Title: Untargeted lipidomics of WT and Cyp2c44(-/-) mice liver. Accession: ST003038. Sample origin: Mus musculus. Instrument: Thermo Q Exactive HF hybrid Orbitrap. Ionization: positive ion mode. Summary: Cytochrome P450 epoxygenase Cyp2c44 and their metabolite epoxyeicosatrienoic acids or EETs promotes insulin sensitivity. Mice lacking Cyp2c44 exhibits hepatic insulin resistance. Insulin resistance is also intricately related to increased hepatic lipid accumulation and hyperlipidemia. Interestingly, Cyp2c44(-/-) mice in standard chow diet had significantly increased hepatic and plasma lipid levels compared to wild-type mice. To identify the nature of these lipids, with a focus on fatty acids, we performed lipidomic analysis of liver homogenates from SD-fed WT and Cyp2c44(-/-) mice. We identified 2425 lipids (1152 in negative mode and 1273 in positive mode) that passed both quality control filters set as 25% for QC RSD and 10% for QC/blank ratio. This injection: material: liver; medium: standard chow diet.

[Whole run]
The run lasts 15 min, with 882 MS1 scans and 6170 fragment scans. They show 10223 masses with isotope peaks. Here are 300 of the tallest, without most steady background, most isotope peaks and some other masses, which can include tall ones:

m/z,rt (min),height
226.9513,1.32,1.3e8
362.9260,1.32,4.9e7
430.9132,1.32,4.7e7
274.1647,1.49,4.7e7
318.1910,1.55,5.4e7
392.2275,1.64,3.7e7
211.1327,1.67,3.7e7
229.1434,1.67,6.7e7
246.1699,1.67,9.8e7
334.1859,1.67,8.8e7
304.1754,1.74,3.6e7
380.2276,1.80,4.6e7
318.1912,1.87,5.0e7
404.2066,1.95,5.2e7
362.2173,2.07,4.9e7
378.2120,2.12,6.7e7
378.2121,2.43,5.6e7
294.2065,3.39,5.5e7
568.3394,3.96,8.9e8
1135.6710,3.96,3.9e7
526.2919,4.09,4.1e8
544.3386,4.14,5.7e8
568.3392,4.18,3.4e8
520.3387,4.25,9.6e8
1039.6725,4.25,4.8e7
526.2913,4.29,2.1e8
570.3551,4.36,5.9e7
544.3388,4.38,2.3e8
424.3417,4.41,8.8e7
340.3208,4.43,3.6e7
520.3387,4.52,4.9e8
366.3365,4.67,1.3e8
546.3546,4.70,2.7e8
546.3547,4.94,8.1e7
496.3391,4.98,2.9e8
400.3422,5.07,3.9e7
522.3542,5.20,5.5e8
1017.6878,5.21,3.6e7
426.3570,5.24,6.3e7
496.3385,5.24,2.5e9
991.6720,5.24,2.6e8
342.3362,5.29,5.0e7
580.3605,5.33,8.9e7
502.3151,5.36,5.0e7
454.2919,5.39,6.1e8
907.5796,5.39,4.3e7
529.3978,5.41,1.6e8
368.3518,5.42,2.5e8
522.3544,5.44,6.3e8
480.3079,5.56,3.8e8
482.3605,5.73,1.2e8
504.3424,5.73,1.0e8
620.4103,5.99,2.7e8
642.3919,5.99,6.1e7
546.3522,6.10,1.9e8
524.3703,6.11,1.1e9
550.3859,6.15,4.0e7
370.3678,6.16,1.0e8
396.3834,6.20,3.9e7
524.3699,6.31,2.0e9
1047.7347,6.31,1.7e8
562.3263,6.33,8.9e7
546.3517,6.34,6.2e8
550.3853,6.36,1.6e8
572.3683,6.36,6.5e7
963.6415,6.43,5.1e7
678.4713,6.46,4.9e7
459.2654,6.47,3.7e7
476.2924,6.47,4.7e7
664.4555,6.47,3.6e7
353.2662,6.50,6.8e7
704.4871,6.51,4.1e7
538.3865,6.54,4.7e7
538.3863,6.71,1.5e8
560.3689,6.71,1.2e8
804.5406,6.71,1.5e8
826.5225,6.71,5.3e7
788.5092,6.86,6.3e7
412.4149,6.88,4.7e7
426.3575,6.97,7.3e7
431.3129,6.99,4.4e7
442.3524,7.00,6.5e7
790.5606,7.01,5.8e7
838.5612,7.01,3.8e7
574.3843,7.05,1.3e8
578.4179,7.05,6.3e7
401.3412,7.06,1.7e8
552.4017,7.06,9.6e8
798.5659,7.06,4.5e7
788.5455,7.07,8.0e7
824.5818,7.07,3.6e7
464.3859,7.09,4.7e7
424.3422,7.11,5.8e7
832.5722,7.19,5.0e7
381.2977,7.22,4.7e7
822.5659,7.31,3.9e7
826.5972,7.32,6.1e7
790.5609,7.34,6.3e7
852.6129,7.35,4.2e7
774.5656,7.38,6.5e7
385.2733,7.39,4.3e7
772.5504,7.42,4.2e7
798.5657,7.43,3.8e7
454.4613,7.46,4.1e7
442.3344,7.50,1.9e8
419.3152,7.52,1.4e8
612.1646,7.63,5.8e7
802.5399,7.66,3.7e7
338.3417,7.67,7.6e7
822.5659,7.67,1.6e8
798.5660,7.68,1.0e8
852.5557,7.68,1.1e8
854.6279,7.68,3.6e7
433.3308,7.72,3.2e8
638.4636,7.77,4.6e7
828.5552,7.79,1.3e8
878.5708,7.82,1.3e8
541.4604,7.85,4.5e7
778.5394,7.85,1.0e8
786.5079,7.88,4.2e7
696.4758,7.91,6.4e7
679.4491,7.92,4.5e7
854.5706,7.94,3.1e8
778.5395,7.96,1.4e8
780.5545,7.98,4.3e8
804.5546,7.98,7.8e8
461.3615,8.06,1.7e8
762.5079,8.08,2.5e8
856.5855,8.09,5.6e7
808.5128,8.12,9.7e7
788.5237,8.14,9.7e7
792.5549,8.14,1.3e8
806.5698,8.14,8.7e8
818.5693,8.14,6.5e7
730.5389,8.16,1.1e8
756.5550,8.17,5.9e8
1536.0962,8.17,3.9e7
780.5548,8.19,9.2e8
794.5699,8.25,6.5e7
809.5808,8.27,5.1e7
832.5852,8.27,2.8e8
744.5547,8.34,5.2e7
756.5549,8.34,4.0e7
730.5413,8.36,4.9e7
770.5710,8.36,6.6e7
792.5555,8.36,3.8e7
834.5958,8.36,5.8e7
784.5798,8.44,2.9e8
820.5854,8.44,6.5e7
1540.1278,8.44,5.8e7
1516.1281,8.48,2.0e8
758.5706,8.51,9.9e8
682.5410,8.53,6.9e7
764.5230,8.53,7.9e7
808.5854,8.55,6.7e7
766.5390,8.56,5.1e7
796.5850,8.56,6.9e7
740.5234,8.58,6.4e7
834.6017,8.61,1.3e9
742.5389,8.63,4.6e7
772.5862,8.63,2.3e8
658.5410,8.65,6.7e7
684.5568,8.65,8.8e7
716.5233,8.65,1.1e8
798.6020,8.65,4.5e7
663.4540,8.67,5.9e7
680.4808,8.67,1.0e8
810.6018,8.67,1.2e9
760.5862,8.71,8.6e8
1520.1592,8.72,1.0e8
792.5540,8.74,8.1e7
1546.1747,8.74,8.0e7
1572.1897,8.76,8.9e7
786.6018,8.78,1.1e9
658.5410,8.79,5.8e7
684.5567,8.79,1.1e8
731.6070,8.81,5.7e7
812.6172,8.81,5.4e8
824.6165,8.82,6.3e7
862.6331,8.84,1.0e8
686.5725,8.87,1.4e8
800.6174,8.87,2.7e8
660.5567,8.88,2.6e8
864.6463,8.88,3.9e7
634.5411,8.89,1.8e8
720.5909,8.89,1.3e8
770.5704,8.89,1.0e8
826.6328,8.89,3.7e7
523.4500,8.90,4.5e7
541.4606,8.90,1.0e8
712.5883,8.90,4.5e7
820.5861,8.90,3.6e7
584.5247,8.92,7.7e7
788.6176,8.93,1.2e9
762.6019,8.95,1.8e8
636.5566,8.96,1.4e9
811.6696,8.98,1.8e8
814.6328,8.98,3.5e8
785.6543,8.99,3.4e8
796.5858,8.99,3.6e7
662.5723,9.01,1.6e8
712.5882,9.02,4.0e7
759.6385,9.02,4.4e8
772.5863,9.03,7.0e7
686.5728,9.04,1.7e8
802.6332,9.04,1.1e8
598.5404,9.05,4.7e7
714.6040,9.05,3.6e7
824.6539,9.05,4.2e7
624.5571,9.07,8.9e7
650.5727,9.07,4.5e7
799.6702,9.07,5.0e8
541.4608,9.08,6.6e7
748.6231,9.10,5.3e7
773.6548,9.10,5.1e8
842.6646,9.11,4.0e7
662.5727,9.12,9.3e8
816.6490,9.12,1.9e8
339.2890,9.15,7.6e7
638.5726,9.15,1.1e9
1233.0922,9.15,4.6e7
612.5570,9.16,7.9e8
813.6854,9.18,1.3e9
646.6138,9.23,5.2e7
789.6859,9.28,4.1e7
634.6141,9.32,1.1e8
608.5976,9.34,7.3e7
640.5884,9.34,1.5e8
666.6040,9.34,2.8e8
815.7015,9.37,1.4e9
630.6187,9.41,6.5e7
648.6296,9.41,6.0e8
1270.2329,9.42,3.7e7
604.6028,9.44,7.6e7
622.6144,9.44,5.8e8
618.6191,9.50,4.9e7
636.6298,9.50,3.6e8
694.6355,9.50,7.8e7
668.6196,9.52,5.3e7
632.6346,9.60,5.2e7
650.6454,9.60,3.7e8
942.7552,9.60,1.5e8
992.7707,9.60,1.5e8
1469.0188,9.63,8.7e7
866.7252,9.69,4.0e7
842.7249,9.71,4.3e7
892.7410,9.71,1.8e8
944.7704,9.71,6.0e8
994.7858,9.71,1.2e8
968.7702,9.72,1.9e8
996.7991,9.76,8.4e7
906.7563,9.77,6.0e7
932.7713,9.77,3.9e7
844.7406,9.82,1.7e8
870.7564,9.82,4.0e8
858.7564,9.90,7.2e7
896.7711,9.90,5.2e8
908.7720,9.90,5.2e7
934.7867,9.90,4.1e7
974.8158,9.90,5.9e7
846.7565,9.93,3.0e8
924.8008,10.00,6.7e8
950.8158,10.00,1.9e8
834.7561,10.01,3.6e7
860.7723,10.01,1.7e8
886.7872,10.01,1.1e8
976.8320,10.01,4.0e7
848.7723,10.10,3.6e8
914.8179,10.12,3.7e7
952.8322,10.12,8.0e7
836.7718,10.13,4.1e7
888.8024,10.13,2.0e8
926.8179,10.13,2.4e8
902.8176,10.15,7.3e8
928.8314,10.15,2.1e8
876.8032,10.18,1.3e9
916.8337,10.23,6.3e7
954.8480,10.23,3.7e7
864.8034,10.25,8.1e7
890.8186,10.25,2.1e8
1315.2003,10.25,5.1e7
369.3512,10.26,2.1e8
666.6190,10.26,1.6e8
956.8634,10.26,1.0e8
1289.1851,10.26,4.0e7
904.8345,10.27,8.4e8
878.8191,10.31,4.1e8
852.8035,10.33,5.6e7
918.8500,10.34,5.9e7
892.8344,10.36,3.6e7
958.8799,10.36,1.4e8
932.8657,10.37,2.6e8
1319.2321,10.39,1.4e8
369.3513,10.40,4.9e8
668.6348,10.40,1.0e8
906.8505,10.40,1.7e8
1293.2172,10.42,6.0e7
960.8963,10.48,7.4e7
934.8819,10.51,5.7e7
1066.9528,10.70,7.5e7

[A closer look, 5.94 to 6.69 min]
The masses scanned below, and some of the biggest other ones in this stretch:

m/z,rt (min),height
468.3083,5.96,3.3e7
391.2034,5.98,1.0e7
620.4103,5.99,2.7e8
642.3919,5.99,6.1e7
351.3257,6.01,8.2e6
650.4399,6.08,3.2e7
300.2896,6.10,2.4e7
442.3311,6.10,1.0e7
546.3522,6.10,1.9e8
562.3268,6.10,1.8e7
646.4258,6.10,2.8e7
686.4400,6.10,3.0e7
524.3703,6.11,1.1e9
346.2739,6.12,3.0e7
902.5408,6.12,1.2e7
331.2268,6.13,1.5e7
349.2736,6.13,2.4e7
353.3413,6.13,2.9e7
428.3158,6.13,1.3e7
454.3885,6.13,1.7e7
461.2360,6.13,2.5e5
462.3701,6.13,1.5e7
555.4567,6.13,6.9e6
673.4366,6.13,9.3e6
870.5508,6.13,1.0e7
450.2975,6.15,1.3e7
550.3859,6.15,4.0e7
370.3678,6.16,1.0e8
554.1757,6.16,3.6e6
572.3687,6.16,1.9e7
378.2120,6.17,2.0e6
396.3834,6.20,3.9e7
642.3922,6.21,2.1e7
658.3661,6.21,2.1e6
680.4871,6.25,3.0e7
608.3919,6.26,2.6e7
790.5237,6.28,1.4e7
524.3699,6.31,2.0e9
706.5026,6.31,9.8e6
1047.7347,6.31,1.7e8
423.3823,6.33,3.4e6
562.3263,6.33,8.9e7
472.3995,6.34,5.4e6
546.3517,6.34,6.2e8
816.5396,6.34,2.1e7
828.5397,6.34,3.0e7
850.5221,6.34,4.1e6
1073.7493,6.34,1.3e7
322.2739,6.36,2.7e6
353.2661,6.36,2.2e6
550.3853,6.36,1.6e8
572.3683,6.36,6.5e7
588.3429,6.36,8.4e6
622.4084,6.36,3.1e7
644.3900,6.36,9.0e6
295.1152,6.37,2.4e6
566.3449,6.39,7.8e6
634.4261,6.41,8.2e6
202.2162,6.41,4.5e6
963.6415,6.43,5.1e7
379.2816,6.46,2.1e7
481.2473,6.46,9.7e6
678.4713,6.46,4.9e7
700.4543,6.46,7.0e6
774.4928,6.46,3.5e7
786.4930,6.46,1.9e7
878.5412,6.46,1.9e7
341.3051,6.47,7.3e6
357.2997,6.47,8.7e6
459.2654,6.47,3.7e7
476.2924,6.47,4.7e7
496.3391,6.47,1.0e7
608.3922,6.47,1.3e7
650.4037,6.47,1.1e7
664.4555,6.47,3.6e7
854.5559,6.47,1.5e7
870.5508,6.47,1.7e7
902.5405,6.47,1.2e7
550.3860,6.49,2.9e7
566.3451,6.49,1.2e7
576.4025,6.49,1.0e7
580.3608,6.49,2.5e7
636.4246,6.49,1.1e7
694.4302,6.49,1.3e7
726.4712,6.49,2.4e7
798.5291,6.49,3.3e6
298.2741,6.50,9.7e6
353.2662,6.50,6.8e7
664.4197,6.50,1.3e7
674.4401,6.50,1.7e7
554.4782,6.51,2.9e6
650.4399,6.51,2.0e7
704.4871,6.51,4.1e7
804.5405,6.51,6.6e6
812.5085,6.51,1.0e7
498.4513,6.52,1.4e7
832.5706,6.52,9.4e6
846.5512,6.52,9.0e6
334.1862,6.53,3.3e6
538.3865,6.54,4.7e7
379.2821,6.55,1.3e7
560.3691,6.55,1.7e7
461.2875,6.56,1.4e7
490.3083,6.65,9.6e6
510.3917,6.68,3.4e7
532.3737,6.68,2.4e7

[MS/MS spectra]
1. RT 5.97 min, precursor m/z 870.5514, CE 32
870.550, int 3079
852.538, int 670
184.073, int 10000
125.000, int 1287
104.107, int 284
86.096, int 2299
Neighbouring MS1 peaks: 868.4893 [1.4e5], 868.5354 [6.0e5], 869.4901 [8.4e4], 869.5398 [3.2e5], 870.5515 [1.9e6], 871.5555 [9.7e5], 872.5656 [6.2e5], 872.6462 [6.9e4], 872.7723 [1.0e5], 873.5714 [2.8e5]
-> Ion formula probably C46H81NO12P+. (p = 0.76). Likely class: Glycerophospholipids.
Ranked candidates: CCCCCC(O)C=CC1C(=O)CC(O)C1CCCCCCC(=O)OC(COC(=O)CCCCCCCCc1oc(CCC)c(C)c1C)COP(=O)(O)OCC[N+](C)(C)C as [M+H]+ (0.15); CCCCCC(O)C=CC1C(=O)CC(O)C1CCCCCCC(=O)OCC(COP(=O)(O)OCC[N+](C)(C)C)OC(=O)CCCCCCCCc1oc(CCC)c(C)c1C as [M+H]+ (0.08); CCC=CCC(C=CC1C2CC(OO2)C1CC=CCCCC(=O)OC(COC(=O)CCCCCCCC=CCCCCCCCC)COP(=O)([O-])OCC[N+](C)(C)C)OO as [M+H]+ (0.03); none of these (0.74)
Fragment ions: 86.096 C5H12N+; 125.000 C2H6O4P+; 184.073 C5H15NO4P+; 852.538 C46H79NO11P+ (loss of H2O); 870.550 C46H81NO12P+ (precursor)

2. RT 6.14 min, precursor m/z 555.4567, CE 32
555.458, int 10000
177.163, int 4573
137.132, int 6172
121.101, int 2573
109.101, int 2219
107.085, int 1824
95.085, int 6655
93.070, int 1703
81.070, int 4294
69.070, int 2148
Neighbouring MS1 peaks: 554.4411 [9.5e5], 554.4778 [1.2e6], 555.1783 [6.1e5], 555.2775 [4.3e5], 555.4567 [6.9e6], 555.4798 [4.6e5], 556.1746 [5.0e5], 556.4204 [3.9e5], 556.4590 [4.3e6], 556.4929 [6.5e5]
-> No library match. Tentative formulas, best first: C40H59O+ 0.66. If C40H59O+: assigned product ions: 177.163 C13H21+, 137.132 C10H17+, 109.101 C8H13+, 107.085 C8H11+, 95.085 C7H11+, 93.070 C7H9+, 81.070 C6H9+, 69.070 C5H9+.

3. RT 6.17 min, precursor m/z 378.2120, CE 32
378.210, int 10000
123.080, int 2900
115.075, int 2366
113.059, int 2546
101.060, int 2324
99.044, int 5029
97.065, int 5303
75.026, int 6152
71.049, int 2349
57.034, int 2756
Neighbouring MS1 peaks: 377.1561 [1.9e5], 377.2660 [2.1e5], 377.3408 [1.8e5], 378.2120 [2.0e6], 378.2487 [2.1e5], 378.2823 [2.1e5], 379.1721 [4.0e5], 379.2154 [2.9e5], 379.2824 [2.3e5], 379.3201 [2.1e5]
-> Likely formula C17H28O8 ([M+NH4]+, ion C17H32NO8+). This scan alone may not settle the call. (p = 0.76).
Fragment ions: 57.034 C3H5O+; 71.049 C4H7O+; 97.065 C6H9O+; 99.044 C5H7O2+; 101.060 C5H9O2+; 113.059 C6H9O2+; 115.075 C6H11O2+; 378.210 C17H32NO8+ (precursor)

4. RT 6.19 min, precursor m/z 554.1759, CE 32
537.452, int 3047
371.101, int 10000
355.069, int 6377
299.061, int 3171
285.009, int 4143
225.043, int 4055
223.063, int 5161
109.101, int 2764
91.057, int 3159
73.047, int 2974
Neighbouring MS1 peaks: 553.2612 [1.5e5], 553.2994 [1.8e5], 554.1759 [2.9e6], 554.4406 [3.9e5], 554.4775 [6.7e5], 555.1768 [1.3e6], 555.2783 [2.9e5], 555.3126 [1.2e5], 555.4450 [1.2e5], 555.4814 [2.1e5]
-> Likely siloxane background ion. (p = 0.79)

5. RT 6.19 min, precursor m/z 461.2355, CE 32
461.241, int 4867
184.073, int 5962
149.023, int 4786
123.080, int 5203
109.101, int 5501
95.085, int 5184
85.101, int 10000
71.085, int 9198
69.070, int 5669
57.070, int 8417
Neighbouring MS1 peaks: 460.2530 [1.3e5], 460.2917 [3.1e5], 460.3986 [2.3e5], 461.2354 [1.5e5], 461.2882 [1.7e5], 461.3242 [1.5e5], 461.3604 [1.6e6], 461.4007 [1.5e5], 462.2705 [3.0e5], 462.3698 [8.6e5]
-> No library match. No confident formula. By mass alone: 109.101 C8H13+, 95.085 C7H11+, 85.101 C6H13+, 71.085 C5H11+, 69.070 C5H9+, 57.070 C4H9+. The spectrum may be mixed.

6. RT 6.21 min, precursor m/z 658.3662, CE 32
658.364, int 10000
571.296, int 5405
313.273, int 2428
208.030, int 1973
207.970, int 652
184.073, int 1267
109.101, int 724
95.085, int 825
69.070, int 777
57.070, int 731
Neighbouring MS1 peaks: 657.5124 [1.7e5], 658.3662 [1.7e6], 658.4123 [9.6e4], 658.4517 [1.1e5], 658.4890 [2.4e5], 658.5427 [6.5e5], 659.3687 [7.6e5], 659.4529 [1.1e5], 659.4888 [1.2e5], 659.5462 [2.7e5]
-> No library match. No confident formula. By mass alone: 109.101 C8H13+, 95.085 C7H11+, 69.070 C5H9+, 57.070 C4H9+.

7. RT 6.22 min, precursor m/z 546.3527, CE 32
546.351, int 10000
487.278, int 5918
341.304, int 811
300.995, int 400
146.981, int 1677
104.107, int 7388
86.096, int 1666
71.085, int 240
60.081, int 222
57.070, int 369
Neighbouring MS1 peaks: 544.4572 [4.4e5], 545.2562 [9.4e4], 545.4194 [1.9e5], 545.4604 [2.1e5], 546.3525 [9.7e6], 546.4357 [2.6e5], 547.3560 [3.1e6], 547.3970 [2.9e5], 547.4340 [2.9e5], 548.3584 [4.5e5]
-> Likely formula C26H54NO7P ([M+Na]+, ion C26H54NNaO7P+). (p = 0.98). Likely class: Glycerophospholipids.
Fragment ions: 57.070 C4H9+; 86.096 C5H12N+; 104.107 C5H14NO+; 146.981 C2H5NaO4P+; 341.304 C21H41O3+; 487.278 C23H45NaO7P+ (loss of C3H9N); 546.351 C26H54NNaO7P+ (precursor)

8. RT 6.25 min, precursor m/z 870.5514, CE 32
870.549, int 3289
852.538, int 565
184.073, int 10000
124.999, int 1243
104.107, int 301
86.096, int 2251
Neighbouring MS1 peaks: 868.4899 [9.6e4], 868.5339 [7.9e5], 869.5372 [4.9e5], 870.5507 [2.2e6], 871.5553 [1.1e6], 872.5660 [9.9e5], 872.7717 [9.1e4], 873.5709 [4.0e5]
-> Ion formula probably C46H81NO12P+. (p = 0.76). Likely class: Glycerophospholipids.
Ranked candidates: CCCCCC(O)C=CC1C(=O)CC(O)C1CCCCCCC(=O)OC(COC(=O)CCCCCCCCc1oc(CCC)c(C)c1C)COP(=O)(O)OCC[N+](C)(C)C as [M+H]+ (0.15); CCCCCC(O)C=CC1C(=O)CC(O)C1CCCCCCC(=O)OCC(COP(=O)(O)OCC[N+](C)(C)C)OC(=O)CCCCCCCCc1oc(CCC)c(C)c1C as [M+H]+ (0.08); CCC=CCC(C=CC1C2CC(OO2)C1CC=CCCCC(=O)OC(COC(=O)CCCCCCCC=CCCCCCCCC)COP(=O)([O-])OCC[N+](C)(C)C)OO as [M+H]+ (0.03); none of these (0.74)
Fragment ions: 86.096 C5H12N+; 124.999 C2H6O4P+; 184.073 C5H15NO4P+; 852.538 C46H79NO11P+ (loss of H2O); 870.549 C46H81NO12P+ (precursor)

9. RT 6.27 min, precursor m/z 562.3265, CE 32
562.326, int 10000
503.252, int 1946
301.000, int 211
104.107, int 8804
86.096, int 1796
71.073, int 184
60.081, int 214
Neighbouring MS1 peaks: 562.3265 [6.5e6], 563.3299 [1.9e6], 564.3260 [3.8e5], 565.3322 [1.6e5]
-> Appears at about the same time as scan 7, and together they fit one molecule, C26H54NO7P, as [M+Na]+ there and [M+K]+ here. Tentatively the lipid LPC 18:0 (C26H54NO7P, [M+K]+). (p = 0.56).
Fragment ions: 86.096 C5H12N+; 104.107 C5H14NO+; 503.252 C23H45KO7P+ (loss of C3H9N); 562.326 C26H54KNO7P+ (precursor)

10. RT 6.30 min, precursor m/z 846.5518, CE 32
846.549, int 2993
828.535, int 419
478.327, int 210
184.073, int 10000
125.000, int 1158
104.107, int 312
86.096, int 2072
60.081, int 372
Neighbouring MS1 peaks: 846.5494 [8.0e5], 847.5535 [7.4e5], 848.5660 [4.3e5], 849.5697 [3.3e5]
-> Tentatively the lipid PC 36:4;O4 (C44H80NO12P, [M+H]+). (p = 0.51).
Fragment ions: 86.096 C5H12N+; 125.000 C2H6O4P+; 184.073 C5H15NO4P+; 828.535 C44H79NO11P+ (loss of H2O); 846.549 C44H81NO12P+ (precursor)

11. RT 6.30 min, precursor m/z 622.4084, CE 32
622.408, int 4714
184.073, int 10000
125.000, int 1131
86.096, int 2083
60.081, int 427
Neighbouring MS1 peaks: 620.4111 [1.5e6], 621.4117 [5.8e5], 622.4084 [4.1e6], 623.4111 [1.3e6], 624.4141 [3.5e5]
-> Likely formula C31H61NO9P ([M]+, ion C31H61NO9P+). (p = 0.96). Likely class: Glycerophospholipids.
Fragment ions: 60.081 C3H10N+; 86.096 C5H12N+; 125.000 C2H6O4P+; 184.073 C5H15NO4P+; 622.408 C31H61NO9P+ (precursor)

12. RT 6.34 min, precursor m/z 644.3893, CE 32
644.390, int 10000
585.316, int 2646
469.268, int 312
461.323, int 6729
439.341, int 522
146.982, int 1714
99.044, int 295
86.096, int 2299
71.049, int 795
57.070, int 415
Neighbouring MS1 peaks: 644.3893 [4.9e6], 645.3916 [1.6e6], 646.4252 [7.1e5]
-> Ion formula C31H60NNaO9P+; adduct and structure open. (p = 1.00). Likely class: Glycerophospholipids.
Fragment ions: 57.070 C4H9+; 71.049 C4H7O+; 86.096 C5H12N+; 99.044 C5H7O2+; 146.982 C2H5NaO4P+; 469.268 C23H43NaO6P+; 585.316 C28H51NaO9P+ (loss of C3H9N); 644.390 C31H60NNaO9P+ (precursor)

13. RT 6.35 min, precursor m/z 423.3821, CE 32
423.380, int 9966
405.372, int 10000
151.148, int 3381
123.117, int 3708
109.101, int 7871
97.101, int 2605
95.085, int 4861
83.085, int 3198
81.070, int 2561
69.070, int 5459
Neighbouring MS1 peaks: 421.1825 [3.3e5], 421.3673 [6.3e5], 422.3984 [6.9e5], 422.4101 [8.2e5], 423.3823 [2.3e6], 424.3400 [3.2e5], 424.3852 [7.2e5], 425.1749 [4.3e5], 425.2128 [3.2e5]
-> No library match. No confident formula. Mass differences fit H2O to 405.372. By mass alone: 151.148 C11H19+, 109.101 C8H13+, 97.101 C7H13+, 95.085 C7H11+, 83.085 C6H11+, 81.070 C6H9+, 69.070 C5H9+.

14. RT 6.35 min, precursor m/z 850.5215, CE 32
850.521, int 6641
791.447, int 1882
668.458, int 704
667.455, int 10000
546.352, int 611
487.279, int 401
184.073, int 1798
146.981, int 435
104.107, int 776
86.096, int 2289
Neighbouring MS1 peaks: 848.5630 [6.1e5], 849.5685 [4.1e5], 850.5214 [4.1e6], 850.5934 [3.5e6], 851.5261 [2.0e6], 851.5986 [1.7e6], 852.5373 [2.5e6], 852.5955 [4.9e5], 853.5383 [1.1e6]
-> Likely formula C44H78NO11P ([M+Na]+, ion C44H78NNaO11P+). (p = 0.96). Likely class: Glycerophospholipids.
Ranked candidates for C44H78NO11P [M+Na]+: CCCCCC=CCC1C(=CC2OC2CCCC(=O)OC(COC(=O)CCCCCCCCCCCCCCC)COP(=O)([O-])OCC[N+](C)(C)C)C(=O)CC1O (0.25); CCCCCC=CCC=CCCCCCCCC(=O)OCC(COP(=O)([O-])OCC[N+](C)(C)C)OC(=O)CC=CCC1C(O)CC(O)C1C=CC(O)CCCCC (0.07); CCCCCC=CCC=CCCCCCCCC(=O)OC(COC(=O)CC=CCC1C(O)CC(O)C1C=CC(O)CCCCC)COP(=O)([O-])OCC[N+](C)(C)C (0.06); none of these (0.62)
Fragment ions: 86.096 C5H12N+; 104.107 C5H14NO+; 146.981 C2H5NaO4P+; 791.447 C41H69NaO11P+ (loss of C3H9N); 850.521 C44H78NNaO11P+ (precursor)

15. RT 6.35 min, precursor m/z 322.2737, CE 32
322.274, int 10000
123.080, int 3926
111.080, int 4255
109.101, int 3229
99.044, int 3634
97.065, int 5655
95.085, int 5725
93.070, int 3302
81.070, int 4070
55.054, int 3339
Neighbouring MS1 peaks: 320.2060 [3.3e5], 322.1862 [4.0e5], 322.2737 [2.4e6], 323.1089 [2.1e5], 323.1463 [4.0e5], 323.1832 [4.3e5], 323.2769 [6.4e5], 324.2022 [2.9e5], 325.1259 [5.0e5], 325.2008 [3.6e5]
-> Ion formula C20H36NO2+; adduct and structure open. (p = 0.97).
Fragment ions: 55.054 C4H7+; 81.070 C6H9+; 93.070 C7H9+; 95.085 C7H11+; 97.065 C6H9O+; 99.044 C5H7O2+; 109.101 C8H13+; 111.080 C7H11O+; 322.274 C20H36NO2+ (precursor)

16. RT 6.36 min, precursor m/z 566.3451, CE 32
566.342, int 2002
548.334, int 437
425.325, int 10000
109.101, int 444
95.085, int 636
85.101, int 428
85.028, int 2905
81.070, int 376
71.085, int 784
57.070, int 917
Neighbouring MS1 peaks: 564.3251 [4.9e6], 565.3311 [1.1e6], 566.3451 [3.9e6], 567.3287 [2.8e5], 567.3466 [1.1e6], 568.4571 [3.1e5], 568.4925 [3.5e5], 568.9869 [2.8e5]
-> Ion formula C27H53NO9P+; adduct and structure open. (p = 0.96). Likely class: Glycerophospholipids.
Fragment ions: 57.070 C4H9+; 71.085 C5H11+; 85.028 C4H5O2+; 85.101 C6H13+; 95.085 C7H11+; 109.101 C8H13+; 425.325 C25H45O5+; 548.334 C27H51NO8P+ (loss of H2O); 566.342 C27H53NO9P+ (precursor)

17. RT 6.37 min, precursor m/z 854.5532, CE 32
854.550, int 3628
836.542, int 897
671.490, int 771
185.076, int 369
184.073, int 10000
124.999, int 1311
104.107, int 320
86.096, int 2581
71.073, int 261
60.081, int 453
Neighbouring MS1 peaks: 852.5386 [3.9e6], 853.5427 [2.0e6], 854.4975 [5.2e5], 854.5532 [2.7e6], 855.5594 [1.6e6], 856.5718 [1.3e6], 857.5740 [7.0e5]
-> Tentatively the lipid PC 38:6;O3 (C46H80NO11P, [M+H]+). (p = 0.63).
Fragment ions: 60.081 C3H10N+; 86.096 C5H12N+; 124.999 C2H6O4P+; 184.073 C5H15NO4P+; 836.542 C46H79NO10P+ (loss of H2O); 854.550 C46H81NO11P+ (precursor)

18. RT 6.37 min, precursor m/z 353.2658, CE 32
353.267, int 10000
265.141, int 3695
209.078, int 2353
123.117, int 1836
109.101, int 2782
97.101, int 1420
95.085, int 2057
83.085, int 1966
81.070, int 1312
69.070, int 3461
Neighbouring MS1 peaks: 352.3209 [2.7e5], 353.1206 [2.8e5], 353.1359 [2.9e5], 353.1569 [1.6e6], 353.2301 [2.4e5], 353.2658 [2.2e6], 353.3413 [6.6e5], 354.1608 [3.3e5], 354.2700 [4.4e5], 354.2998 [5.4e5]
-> Ion formula probably C19H38NaO4+. Another ion of the same compound would help confirm this. (p = 0.52) The spectrum may be mixed.
Fragment ions: 69.070 C5H9+; 81.070 C6H9+; 83.085 C6H11+; 95.085 C7H11+; 97.101 C7H13+; 109.101 C8H13+; 353.267 C19H38NaO4+ (precursor)

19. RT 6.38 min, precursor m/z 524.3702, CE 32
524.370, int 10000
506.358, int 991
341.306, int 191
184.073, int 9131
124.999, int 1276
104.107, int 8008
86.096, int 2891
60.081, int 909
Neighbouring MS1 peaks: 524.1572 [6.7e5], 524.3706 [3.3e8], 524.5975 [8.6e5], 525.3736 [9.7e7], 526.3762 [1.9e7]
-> Elutes with scan 9, and the two masses fit one molecule, C26H54NO7P, as [M+K]+ there and [M+H]+ here. Level 3: LPC 18:0 | C26H54NO7P | [M+H]+. Branching and the place of the chain on the backbone are not determined.
Fragment ions: 60.081 C3H10N+; 86.096 C5H12N+; 104.107 C5H14NO+; 124.999 C2H6O4P+; 184.073 C5H15NO4P+; 506.358 C26H53NO6P+ (loss of H2O); 524.370 C26H55NO7P+ (precursor)

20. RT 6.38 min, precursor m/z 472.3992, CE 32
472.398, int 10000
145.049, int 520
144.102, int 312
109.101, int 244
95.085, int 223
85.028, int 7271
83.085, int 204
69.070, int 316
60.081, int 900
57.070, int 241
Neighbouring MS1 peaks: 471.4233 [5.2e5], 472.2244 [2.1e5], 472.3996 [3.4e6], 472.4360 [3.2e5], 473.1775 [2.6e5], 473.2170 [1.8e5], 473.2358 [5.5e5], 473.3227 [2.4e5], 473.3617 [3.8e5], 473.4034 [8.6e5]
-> [M+H]+ of CAR 20:0;O, C27H53NO5 (rule-based lipid annotation).
Fragment ions: 60.081 C3H10N+; 69.070 C5H9+; 85.028 C4H5O2+; 144.102 C7H14NO2+; 145.049 C6H9O4+; 472.398 C27H54NO5+ (precursor)

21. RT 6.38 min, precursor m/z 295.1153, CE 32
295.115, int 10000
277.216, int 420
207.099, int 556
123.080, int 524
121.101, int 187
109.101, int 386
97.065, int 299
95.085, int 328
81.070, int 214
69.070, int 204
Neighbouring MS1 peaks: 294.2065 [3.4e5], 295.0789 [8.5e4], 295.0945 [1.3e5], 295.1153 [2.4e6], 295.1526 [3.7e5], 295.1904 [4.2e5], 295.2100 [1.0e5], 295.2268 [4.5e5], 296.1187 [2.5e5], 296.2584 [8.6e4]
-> Likely formula C13H20O6 ([M+Na]+, ion C13H20NaO6+). (p = 0.94).
Fragment ions: 69.070 C5H9+; 81.070 C6H9+; 95.085 C7H11+; 97.065 C6H9O+; 109.101 C8H13+; 207.099 C10H16NaO3+ (loss of C3H4O3); 295.115 C13H20NaO6+ (precursor)

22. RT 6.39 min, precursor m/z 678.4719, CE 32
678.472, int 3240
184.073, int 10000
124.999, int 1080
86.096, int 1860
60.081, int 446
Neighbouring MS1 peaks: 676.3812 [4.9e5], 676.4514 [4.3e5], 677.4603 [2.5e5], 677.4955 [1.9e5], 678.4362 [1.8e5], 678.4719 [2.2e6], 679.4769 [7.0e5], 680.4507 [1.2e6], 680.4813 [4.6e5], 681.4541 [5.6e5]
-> Ion formula C35H69NO9P+; adduct and structure open. (p = 0.98). Likely class: Glycerophospholipids.
Fragment ions: 60.081 C3H10N+; 86.096 C5H12N+; 124.999 C2H6O4P+; 184.073 C5H15NO4P+; 678.472 C35H69NO9P+ (precursor)

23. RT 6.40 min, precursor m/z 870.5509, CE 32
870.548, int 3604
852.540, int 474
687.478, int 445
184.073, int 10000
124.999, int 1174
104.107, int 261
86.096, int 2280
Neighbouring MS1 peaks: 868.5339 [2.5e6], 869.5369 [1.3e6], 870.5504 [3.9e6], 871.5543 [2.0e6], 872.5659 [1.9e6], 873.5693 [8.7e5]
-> Ion formula probably C46H81NO12P+. (p = 0.76). Likely class: Glycerophospholipids.
Ranked candidates: CCCCCC(O)C=CC1C(=O)CC(O)C1CCCCCCC(=O)OC(COC(=O)CCCCCCCCc1oc(CCC)c(C)c1C)COP(=O)(O)OCC[N+](C)(C)C as [M+H]+ (0.15); CCCCCC(O)C=CC1C(=O)CC(O)C1CCCCCCC(=O)OCC(COP(=O)(O)OCC[N+](C)(C)C)OC(=O)CCCCCCCCc1oc(CCC)c(C)c1C as [M+H]+ (0.08); CCC=CCC(C=CC1C2CC(OO2)C1CC=CCCCC(=O)OC(COC(=O)CCCCCCCC=CCCCCCCCC)COP(=O)([O-])OCC[N+](C)(C)C)OO as [M+H]+ (0.03); none of these (0.74)
Fragment ions: 86.096 C5H12N+; 124.999 C2H6O4P+; 184.073 C5H15NO4P+; 852.540 C46H79NO11P+ (loss of H2O); 870.548 C46H81NO12P+ (precursor)

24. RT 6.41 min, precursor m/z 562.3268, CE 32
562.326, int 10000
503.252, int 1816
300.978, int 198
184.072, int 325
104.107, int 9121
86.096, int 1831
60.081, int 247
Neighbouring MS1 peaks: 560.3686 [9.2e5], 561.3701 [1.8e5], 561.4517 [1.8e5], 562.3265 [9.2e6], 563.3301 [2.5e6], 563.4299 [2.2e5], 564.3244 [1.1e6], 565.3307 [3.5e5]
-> Elutes with scan 19, and the two masses fit one molecule, C26H54NO7P, as [M+H]+ there and [M+K]+ here. Tentatively the lipid LPC 18:0 (C26H54NO7P, [M+K]+). (p = 0.56).
Fragment ions: 86.096 C5H12N+; 104.107 C5H14NO+; 503.252 C23H45KO7P+ (loss of C3H9N); 562.326 C26H54KNO7P+ (precursor)

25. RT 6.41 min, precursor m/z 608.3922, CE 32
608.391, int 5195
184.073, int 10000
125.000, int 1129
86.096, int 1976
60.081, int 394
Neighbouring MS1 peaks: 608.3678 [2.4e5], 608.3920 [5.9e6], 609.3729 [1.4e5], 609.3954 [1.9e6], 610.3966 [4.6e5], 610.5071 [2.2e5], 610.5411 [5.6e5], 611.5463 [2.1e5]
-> Tentatively the lipid PC 22:1;O (C30H58NO9P, [M+H]+). (p = 0.67).
Fragment ions: 86.096 C5H12N+; 125.000 C2H6O4P+; 184.073 C5H15NO4P+; 608.391 C30H59NO9P+ (precursor)

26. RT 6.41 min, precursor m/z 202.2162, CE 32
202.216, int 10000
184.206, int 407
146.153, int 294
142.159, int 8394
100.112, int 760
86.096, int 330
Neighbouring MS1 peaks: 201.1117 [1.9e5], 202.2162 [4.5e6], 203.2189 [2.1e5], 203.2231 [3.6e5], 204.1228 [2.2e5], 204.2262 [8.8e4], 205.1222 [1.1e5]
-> Ion formula C12H28NO+; adduct and structure open. (p = 1.00).
Fragment ions: 100.112 C6H14N+; 142.159 C9H20N+ (loss of C3H8O); 184.206 C12H26N+ (loss of H2O); 202.216 C12H28NO+ (precursor)

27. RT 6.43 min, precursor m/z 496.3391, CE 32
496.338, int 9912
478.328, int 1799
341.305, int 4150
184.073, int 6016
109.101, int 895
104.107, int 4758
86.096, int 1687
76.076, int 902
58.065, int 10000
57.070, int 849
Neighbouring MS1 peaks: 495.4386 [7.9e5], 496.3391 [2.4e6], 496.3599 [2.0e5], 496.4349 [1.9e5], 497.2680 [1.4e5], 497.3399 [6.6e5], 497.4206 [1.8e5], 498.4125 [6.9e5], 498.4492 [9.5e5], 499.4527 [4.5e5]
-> [M+H]+ of LPC 16:0, C24H50NO7P (rule-based lipid annotation). The spectrum gives chain length, not branching or attachment site.
Fragment ions: 57.070 C4H9+; 58.065 C3H8N+; 76.076 C3H10NO+; 86.096 C5H12N+; 104.107 C5H14NO+; 109.101 C8H13+; 184.073 C5H15NO4P+; 341.305 C21H41O3+; 478.328 C24H49NO6P+ (loss of H2O); 496.338 C24H51NO7P+ (precursor)

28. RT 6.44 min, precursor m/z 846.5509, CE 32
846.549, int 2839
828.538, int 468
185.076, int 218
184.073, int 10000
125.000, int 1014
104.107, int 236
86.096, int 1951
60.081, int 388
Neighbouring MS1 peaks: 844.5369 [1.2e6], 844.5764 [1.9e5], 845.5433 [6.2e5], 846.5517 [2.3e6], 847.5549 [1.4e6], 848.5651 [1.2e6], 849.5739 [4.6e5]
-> Tentatively the lipid PC 36:4;O4 (C44H80NO12P, [M+H]+). (p = 0.51).
Fragment ions: 86.096 C5H12N+; 125.000 C2H6O4P+; 184.073 C5H15NO4P+; 828.538 C44H79NO11P+ (loss of H2O); 846.549 C44H81NO12P+ (precursor)

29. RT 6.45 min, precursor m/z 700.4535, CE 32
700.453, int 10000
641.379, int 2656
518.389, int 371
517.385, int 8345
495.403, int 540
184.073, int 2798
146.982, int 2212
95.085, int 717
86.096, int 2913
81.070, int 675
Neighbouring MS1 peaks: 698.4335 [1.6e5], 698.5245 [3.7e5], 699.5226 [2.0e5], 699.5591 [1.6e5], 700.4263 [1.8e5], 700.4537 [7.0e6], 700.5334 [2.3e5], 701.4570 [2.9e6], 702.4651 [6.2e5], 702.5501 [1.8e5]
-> Tentatively the lipid PC 27:1;O (C35H68NO9P, [M+Na]+). (p = 0.60).
Fragment ions: 81.070 C6H9+; 86.096 C5H12N+; 95.085 C7H11+; 146.982 C2H5NaO4P+; 641.379 C32H59NaO9P+ (loss of C3H9N); 700.453 C35H68NNaO9P+ (precursor)

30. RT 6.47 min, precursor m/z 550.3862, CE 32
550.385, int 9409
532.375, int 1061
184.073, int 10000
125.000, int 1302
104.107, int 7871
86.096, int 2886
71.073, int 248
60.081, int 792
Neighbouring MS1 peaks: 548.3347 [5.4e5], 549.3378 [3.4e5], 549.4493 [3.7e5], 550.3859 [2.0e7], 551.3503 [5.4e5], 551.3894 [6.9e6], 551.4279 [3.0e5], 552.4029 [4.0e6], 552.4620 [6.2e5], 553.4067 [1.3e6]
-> Lipid: LPC 20:1 (C28H56NO7P, [M+H]+). The chain is known only by its carbons and double bonds.
Fragment ions: 60.081 C3H10N+; 86.096 C5H12N+; 104.107 C5H14NO+; 125.000 C2H6O4P+; 184.073 C5H15NO4P+; 532.375 C28H55NO6P+ (loss of H2O); 550.385 C28H57NO7P+ (precursor)

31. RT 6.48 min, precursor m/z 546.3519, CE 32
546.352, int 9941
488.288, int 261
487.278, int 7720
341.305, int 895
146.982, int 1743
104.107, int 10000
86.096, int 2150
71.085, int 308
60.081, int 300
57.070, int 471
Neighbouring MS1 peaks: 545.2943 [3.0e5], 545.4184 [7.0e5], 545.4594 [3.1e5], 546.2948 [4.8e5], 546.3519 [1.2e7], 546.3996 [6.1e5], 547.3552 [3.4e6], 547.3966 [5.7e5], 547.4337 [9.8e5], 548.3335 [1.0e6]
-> Comes out with scan 19, and together they fit one molecule, C26H54NO7P, as [M+H]+ there and [M+Na]+ here. So this ion is probably C26H54NNaO7P+.
Fragment ions: 57.070 C4H9+; 86.096 C5H12N+; 104.107 C5H14NO+; 146.982 C2H5NaO4P+; 341.305 C21H41O3+; 487.278 C23H45NaO7P+ (loss of C3H9N); 546.352 C26H54NNaO7P+ (precursor)

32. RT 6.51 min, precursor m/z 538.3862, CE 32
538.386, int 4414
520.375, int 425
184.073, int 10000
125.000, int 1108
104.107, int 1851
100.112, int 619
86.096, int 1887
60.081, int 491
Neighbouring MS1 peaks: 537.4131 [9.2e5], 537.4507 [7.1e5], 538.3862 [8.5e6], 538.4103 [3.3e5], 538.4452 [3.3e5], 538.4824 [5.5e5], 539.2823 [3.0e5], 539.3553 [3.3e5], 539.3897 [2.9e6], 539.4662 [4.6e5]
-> lysophosphatidylcholine; LPC 19:0; C27H56NO7P; [M+H]+. The spectrum gives chain length, not branching or attachment site.
Fragment ions: 60.081 C3H10N+; 86.096 C5H12N+; 100.112 C6H14N+; 104.107 C5H14NO+; 125.000 C2H6O4P+; 184.073 C5H15NO4P+; 520.375 C27H55NO6P+ (loss of H2O); 538.386 C27H57NO7P+ (precursor)

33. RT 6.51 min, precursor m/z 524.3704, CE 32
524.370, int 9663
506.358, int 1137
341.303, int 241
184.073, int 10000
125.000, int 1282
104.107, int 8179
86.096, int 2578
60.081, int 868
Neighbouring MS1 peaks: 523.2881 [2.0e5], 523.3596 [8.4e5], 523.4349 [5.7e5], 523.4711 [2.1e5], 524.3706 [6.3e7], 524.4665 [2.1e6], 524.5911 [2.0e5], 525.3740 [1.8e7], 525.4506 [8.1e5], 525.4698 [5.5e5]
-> This mass peaks at the same time as that of scan 9, and the two masses fit one molecule, C26H54NO7P, as [M+K]+ there and [M+H]+ here. [M+H]+ of LPC 18:0, C26H54NO7P (rule-based lipid annotation). Branching and the place of the chain on the backbone are not determined.
Fragment ions: 60.081 C3H10N+; 86.096 C5H12N+; 104.107 C5H14NO+; 125.000 C2H6O4P+; 184.073 C5H15NO4P+; 506.358 C26H53NO6P+ (loss of H2O); 524.370 C26H55NO7P+ (precursor)

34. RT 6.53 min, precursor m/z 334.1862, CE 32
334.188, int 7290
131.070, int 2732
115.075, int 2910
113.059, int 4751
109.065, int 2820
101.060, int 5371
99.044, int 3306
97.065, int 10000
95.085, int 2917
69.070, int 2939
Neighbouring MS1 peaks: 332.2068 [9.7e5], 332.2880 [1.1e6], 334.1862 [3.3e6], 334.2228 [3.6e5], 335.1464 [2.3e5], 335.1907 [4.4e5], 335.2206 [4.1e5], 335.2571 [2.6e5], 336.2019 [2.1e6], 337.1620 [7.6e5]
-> Likely formula C15H24O7 ([M+NH4]+, ion C15H28NO7+). (p = 0.90).
Fragment ions: 69.070 C5H9+; 95.085 C7H11+; 97.065 C6H9O+; 99.044 C5H7O2+; 101.060 C5H9O2+; 109.065 C7H9O+; 113.059 C6H9O2+; 115.075 C6H11O2+; 131.070 C6H11O3+; 334.188 C15H28NO7+ (precursor)

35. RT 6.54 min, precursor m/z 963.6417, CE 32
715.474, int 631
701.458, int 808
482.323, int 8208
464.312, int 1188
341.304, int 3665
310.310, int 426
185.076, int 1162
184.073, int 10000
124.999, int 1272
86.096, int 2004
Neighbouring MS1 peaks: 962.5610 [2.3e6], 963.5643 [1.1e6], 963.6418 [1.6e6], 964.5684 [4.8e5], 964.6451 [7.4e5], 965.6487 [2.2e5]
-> Ion formula probably C46H97N2O14P2+. (p = 0.87). Likely class: Glycerophospholipids.
Fragment ions: 86.096 C5H12N+; 124.999 C2H6O4P+; 184.073 C5H15NO4P+; 310.310 C20H40NO+; 341.304 C21H41O3+

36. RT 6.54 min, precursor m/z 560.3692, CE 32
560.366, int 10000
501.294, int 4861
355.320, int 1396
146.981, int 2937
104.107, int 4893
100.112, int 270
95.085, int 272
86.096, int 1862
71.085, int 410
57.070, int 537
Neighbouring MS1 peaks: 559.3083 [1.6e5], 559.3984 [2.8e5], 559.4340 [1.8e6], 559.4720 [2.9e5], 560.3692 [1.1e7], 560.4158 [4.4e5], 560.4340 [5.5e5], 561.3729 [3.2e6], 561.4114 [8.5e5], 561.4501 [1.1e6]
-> Appears at about the same time as scan 32, and together they fit one molecule, C27H56NO7P, as [M+H]+ there and [M+Na]+ here. Likely the lipid LPC 19:0 (C27H56NO7P, [M+Na]+). (p = 0.89).
Fragment ions: 57.070 C4H9+; 71.085 C5H11+; 86.096 C5H12N+; 95.085 C7H11+; 100.112 C6H14N+; 104.107 C5H14NO+; 146.981 C2H5NaO4P+; 355.320 C22H43O3+; 501.294 C24H47NaO7P+ (loss of C3H9N); 560.366 C27H56NNaO7P+ (precursor)

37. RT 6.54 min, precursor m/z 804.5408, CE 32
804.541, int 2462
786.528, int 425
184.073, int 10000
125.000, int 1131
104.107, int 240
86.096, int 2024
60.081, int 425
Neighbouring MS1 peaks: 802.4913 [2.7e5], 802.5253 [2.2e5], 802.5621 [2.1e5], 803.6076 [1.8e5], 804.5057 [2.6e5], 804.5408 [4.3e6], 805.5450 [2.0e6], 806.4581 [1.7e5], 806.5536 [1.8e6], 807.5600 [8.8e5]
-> Ion formula probably C42H79NO11P+. Another ion of the same compound would help confirm this. (p = 0.56).
Fragment ions: 60.081 C3H10N+; 86.096 C5H12N+; 125.000 C2H6O4P+; 184.073 C5H15NO4P+; 786.528 C42H77NO10P+ (loss of H2O); 804.541 C42H79NO11P+ (precursor)

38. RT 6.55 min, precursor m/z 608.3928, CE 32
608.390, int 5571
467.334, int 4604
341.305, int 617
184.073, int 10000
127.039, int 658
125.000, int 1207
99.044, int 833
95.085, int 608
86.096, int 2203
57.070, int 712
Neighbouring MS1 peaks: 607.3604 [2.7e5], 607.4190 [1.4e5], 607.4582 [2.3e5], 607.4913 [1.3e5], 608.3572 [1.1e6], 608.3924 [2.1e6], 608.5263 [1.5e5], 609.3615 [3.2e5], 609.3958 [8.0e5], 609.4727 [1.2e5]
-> Ion formula probably C30H59NO9P+. (p = 0.82). Likely class: Glycerophospholipids.
Fragment ions: 57.070 C4H9+; 86.096 C5H12N+; 95.085 C7H11+; 99.044 C5H7O2+; 125.000 C2H6O4P+; 127.039 C6H7O3+; 184.073 C5H15NO4P+; 341.305 C21H41O3+; 467.334 C27H47O6+; 608.390 C30H59NO9P+ (precursor)

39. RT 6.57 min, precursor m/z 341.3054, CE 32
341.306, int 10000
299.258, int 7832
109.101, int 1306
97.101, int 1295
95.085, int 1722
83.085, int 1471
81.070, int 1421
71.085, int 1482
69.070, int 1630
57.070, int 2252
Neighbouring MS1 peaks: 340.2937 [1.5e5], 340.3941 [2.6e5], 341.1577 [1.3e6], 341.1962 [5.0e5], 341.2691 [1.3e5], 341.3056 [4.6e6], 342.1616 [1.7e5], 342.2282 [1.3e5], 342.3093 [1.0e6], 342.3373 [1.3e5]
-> Appears at about the same time as scan 27, whose fragments include this mass, so it may be a piece formed before the scan. Without that clue: Likely formula C21H40O3 ([M+H]+, ion C21H41O3+). (p = 0.88).
Fragment ions: 57.070 C4H9+; 69.070 C5H9+; 71.085 C5H11+; 81.070 C6H9+; 83.085 C6H11+; 95.085 C7H11+; 97.101 C7H13+; 109.101 C8H13+; 299.258 C18H35O3+ (loss of C3H6); 341.306 C21H41O3+ (precursor)

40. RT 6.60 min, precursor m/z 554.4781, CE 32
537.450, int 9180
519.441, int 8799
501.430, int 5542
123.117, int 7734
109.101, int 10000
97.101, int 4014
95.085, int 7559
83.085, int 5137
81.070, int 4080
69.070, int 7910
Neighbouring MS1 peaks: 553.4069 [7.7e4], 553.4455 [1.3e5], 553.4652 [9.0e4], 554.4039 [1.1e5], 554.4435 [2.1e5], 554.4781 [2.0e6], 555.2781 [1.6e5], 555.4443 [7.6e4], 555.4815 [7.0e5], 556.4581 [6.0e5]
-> Likely formula C33H60O5 ([M+NH4]+, ion C33H64NO5+). (p = 0.98).
Ranked candidates for C33H60O5 [M+NH4]+: CCCCCCCCCCC(O)C1CCC(C(O)CCCCCCCCCCCCC2=CC(C)OC2=O)O1 (0.21); CCCCCCCCCCCCC(O)C1CCC(C(O)CCCCCCCCCCC2=CC(C)OC2=O)O1 (in silico) (0.04); none of these (0.75)
Fragment ions: 69.070 C5H9+; 81.070 C6H9+; 83.085 C6H11+; 95.085 C7H11+; 97.101 C7H13+; 109.101 C8H13+; 501.430 C33H57O3+ (loss of 2 H2O + NH3); 519.441 C33H59O4+ (loss of H2O + NH3); 537.450 C33H61O5+ (loss of NH3)

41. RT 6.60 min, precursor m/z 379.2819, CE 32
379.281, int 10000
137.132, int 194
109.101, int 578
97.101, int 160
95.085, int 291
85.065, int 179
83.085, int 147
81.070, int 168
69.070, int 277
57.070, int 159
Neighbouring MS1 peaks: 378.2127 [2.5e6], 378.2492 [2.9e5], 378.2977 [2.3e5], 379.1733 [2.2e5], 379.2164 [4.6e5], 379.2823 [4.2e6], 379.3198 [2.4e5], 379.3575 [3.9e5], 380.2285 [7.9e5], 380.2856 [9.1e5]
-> Likely formula C21H40O4 ([M+Na]+, ion C21H40NaO4+). (p = 0.83).
Fragment ions: 57.070 C4H9+; 69.070 C5H9+; 81.070 C6H9+; 83.085 C6H11+; 85.065 C5H9O+; 95.085 C7H11+; 97.101 C7H13+; 109.101 C8H13+; 137.132 C10H17+; 379.281 C21H40NaO4+ (precursor)

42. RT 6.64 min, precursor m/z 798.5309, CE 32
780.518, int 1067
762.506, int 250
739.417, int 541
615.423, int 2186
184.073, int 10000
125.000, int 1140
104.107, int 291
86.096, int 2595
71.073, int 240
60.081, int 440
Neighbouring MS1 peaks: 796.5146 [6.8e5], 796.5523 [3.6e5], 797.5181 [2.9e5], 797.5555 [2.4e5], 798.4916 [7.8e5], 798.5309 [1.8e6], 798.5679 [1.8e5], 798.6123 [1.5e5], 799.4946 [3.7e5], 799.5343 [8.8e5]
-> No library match. No confident formula. Mass differences fit H2O to 780.518. By mass alone: 86.096 C5H12N+.

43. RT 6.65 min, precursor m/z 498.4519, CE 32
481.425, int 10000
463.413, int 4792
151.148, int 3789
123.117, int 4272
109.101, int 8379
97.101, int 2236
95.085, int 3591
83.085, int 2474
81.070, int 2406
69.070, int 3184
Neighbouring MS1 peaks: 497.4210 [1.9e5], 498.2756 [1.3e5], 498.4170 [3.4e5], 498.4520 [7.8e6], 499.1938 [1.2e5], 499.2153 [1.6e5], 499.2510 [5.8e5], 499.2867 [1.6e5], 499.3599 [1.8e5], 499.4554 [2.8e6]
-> Ion formula C30H60NO4+; adduct and structure open. (p = 0.98).
Fragment ions: 69.070 C5H9+; 81.070 C6H9+; 83.085 C6H11+; 95.085 C7H11+; 97.101 C7H13+; 109.101 C8H13+; 151.148 C11H19+; 463.413 C30H55O3+ (loss of H2O + NH3); 481.425 C30H57O4+ (loss of NH3)

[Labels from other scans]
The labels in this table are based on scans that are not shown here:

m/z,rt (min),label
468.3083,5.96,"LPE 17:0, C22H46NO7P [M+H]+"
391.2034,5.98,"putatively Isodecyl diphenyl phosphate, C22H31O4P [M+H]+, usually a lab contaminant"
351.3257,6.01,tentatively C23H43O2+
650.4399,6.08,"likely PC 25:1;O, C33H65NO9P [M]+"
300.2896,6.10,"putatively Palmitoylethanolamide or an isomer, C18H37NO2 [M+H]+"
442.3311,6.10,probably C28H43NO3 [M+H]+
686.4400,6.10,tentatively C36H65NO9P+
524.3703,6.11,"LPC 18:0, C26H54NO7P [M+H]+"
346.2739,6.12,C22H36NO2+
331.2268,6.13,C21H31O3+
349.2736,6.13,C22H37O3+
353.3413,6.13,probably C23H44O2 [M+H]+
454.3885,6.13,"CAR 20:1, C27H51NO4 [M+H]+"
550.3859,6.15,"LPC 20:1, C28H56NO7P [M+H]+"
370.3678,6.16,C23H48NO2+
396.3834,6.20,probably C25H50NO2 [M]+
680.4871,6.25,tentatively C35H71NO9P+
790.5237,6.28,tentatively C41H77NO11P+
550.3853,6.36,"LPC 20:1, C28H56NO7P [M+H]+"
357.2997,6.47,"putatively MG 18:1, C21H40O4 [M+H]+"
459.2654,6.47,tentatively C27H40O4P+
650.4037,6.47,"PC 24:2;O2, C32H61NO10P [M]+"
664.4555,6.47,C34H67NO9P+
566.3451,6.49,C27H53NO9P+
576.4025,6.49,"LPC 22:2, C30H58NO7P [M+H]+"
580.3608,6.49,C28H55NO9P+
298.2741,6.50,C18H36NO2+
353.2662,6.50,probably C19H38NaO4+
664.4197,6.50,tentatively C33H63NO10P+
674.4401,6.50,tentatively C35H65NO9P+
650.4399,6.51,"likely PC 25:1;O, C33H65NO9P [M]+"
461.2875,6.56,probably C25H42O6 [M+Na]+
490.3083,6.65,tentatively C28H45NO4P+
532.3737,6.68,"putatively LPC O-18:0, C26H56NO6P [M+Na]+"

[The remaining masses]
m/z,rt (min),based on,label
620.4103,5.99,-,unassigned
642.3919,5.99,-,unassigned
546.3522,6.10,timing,probably [M+Na]+ of the molecule that gives 524.3703 (LPC 18:0)
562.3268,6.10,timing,probably [M+K]+ of the molecule that gives 524.3703 (LPC 18:0)
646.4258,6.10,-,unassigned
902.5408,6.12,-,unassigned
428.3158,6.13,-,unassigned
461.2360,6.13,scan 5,unassigned
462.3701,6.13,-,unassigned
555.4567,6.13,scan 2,unassigned
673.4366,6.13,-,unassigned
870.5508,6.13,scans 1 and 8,tentatively C46H81NO12P+
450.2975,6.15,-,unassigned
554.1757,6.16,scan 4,probably a siloxane background ion
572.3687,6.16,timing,probably [M+Na]+ of the molecule that gives 550.3859 (LPC 20:1)
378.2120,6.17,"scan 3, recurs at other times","probably C17H28O8 [M+NH4]+ (perhaps background, or a peak's tail)"
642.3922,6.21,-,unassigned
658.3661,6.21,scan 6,unassigned
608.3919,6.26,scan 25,"tentatively PC 22:1;O, C30H58NO9P [M+H]+"
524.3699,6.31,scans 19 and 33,"LPC 18:0, C26H54NO7P [M+H]+"
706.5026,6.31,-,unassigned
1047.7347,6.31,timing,probably [2M+H]+ of the molecule that gives 524.3699 (LPC 18:0)
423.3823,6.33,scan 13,unassigned
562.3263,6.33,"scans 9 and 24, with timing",probably [M+K]+ of the molecule that gives 524.3699 (LPC 18:0)
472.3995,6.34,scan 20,"CAR 20:0;O, C27H53NO5 [M+H]+"
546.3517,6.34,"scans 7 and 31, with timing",probably [M+Na]+ of the molecule that gives 524.3699 (LPC 18:0)
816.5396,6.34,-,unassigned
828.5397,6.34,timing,probably [M+H]+ of the molecule that gives 850.5221 (C44H78NO11P)
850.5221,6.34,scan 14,probably C44H78NO11P [M+Na]+
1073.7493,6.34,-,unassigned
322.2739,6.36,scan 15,C20H36NO2+
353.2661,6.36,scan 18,tentatively C19H38NaO4+ (the spectrum may be mixed)
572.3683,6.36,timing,probably [M+Na]+ of the molecule that gives 550.3853 (LPC 20:1)
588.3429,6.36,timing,probably [M+K]+ of the molecule that gives 550.3853 (LPC 20:1)
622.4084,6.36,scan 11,probably C31H61NO9P [M]+
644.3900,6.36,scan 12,C31H60NNaO9P+
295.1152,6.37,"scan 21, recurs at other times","probably C13H20O6 [M+Na]+ (perhaps background, or a peak's tail)"
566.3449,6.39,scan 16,C27H53NO9P+
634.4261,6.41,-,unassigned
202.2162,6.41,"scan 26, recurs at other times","C12H28NO+ (perhaps background, or a peak's tail)"
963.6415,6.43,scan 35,tentatively C46H97N2O14P2+
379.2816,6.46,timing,probably [M+Na]+ of the molecule that gives 357.2997 (putatively MG 18:1)
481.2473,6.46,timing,probably [M+Na]+ of the molecule that gives 459.2654 (tentatively C27H39O4P)
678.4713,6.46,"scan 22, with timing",probably [M+H]+ of the molecule that gives 700.4543 (tentatively PC 27:1;O)
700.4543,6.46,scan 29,"tentatively PC 27:1;O, C35H68NO9P [M+Na]+"
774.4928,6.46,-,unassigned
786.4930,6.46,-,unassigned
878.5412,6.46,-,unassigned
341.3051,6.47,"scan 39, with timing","C21H41O3+, probably an in-source fragment of the molecule that gives 496.3391 (LPC 16:0)"
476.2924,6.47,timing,probably [M+NH4]+ of the molecule that gives 459.2654 (tentatively C27H39O4P)
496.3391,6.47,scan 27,"LPC 16:0, C24H50NO7P [M+H]+"
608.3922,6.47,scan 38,tentatively C30H59NO9P+
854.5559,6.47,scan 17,"tentatively PC 38:6;O3, C46H80NO11P [M+H]+"
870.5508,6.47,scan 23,tentatively C46H81NO12P+
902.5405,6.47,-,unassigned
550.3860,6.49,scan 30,"LPC 20:1, C28H56NO7P [M+H]+"
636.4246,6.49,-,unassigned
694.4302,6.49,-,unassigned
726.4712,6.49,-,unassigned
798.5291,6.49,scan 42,unassigned
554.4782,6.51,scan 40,probably C33H60O5 [M+NH4]+
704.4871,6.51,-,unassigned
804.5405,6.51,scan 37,tentatively C42H79NO11P+
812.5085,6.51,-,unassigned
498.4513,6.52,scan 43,C30H60NO4+
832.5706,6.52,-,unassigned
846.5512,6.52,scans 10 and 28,"tentatively PC 36:4;O4, C44H80NO12P [M+H]+"
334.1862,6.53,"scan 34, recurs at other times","probably C15H24O7 [M+NH4]+ (perhaps background, or a peak's tail)"
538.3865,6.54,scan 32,"LPC 19:0, C27H56NO7P [M+H]+"
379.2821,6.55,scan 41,probably C21H40O4 [M+Na]+
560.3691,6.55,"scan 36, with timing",probably [M+Na]+ of the molecule that gives 538.3865 (LPC 19:0)
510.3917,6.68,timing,probably [M+H]+ of the molecule that gives 532.3737 (putatively LPC O-18:0)

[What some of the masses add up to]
- At 6.11 min, 3 masses probably come from one molecule, LPC 18:0 (C26H54NO7P): 524.3703 [M+H]+, 546.3522 [M+Na]+ and 562.3268 [M+K]+.
- At 6.15 min, 2 masses probably come from one molecule, LPC 20:1 (C28H56NO7P): 550.3859 [M+H]+ and 572.3687 [M+Na]+.
- At 6.31 min, 4 masses probably come from one molecule, LPC 18:0 (C26H54NO7P): 524.3699 [M+H]+, 546.3517 [M+Na]+, 562.3263 [M+K]+ and 1047.7347 [2M+H]+.
- At 6.34 min, 2 masses probably come from one molecule, C44H78NO11P: 850.5221 [M+Na]+ and 828.5397 [M+H]+.
- At 6.36 min, 3 masses probably come from one molecule, LPC 20:1 (C28H56NO7P): 550.3853 [M+H]+, 572.3683 [M+Na]+ and 588.3429 [M+K]+.
- At 6.46 min, 2 masses probably come from one molecule, tentatively PC 27:1;O (C35H68NO9P): 700.4543 [M+Na]+ and 678.4713 [M+H]+.
- At 6.47 min, 2 masses probably come from one molecule, LPC 16:0 (C24H50NO7P): 496.3391 [M+H]+ and 341.3051 fragment.
- At 6.47 min, 2 masses probably come from one molecule, putatively MG 18:1 (C21H40O4): 357.2997 [M+H]+ and 379.2816 [M+Na]+.
- At 6.47 min, 3 masses probably come from one molecule, C27H39O4P: 459.2654 [M+H]+, 481.2473 [M+Na]+ and 476.2924 [M+NH4]+.
- At 6.54 min, 2 masses probably come from one molecule, LPC 19:0 (C27H56NO7P): 538.3865 [M+H]+ and 560.3691 [M+Na]+.
- At 6.68 min, 2 masses probably come from one molecule, putatively LPC O-18:0 (C26H56NO6P): 532.3737 [M+Na]+ and 510.3917 [M+H]+.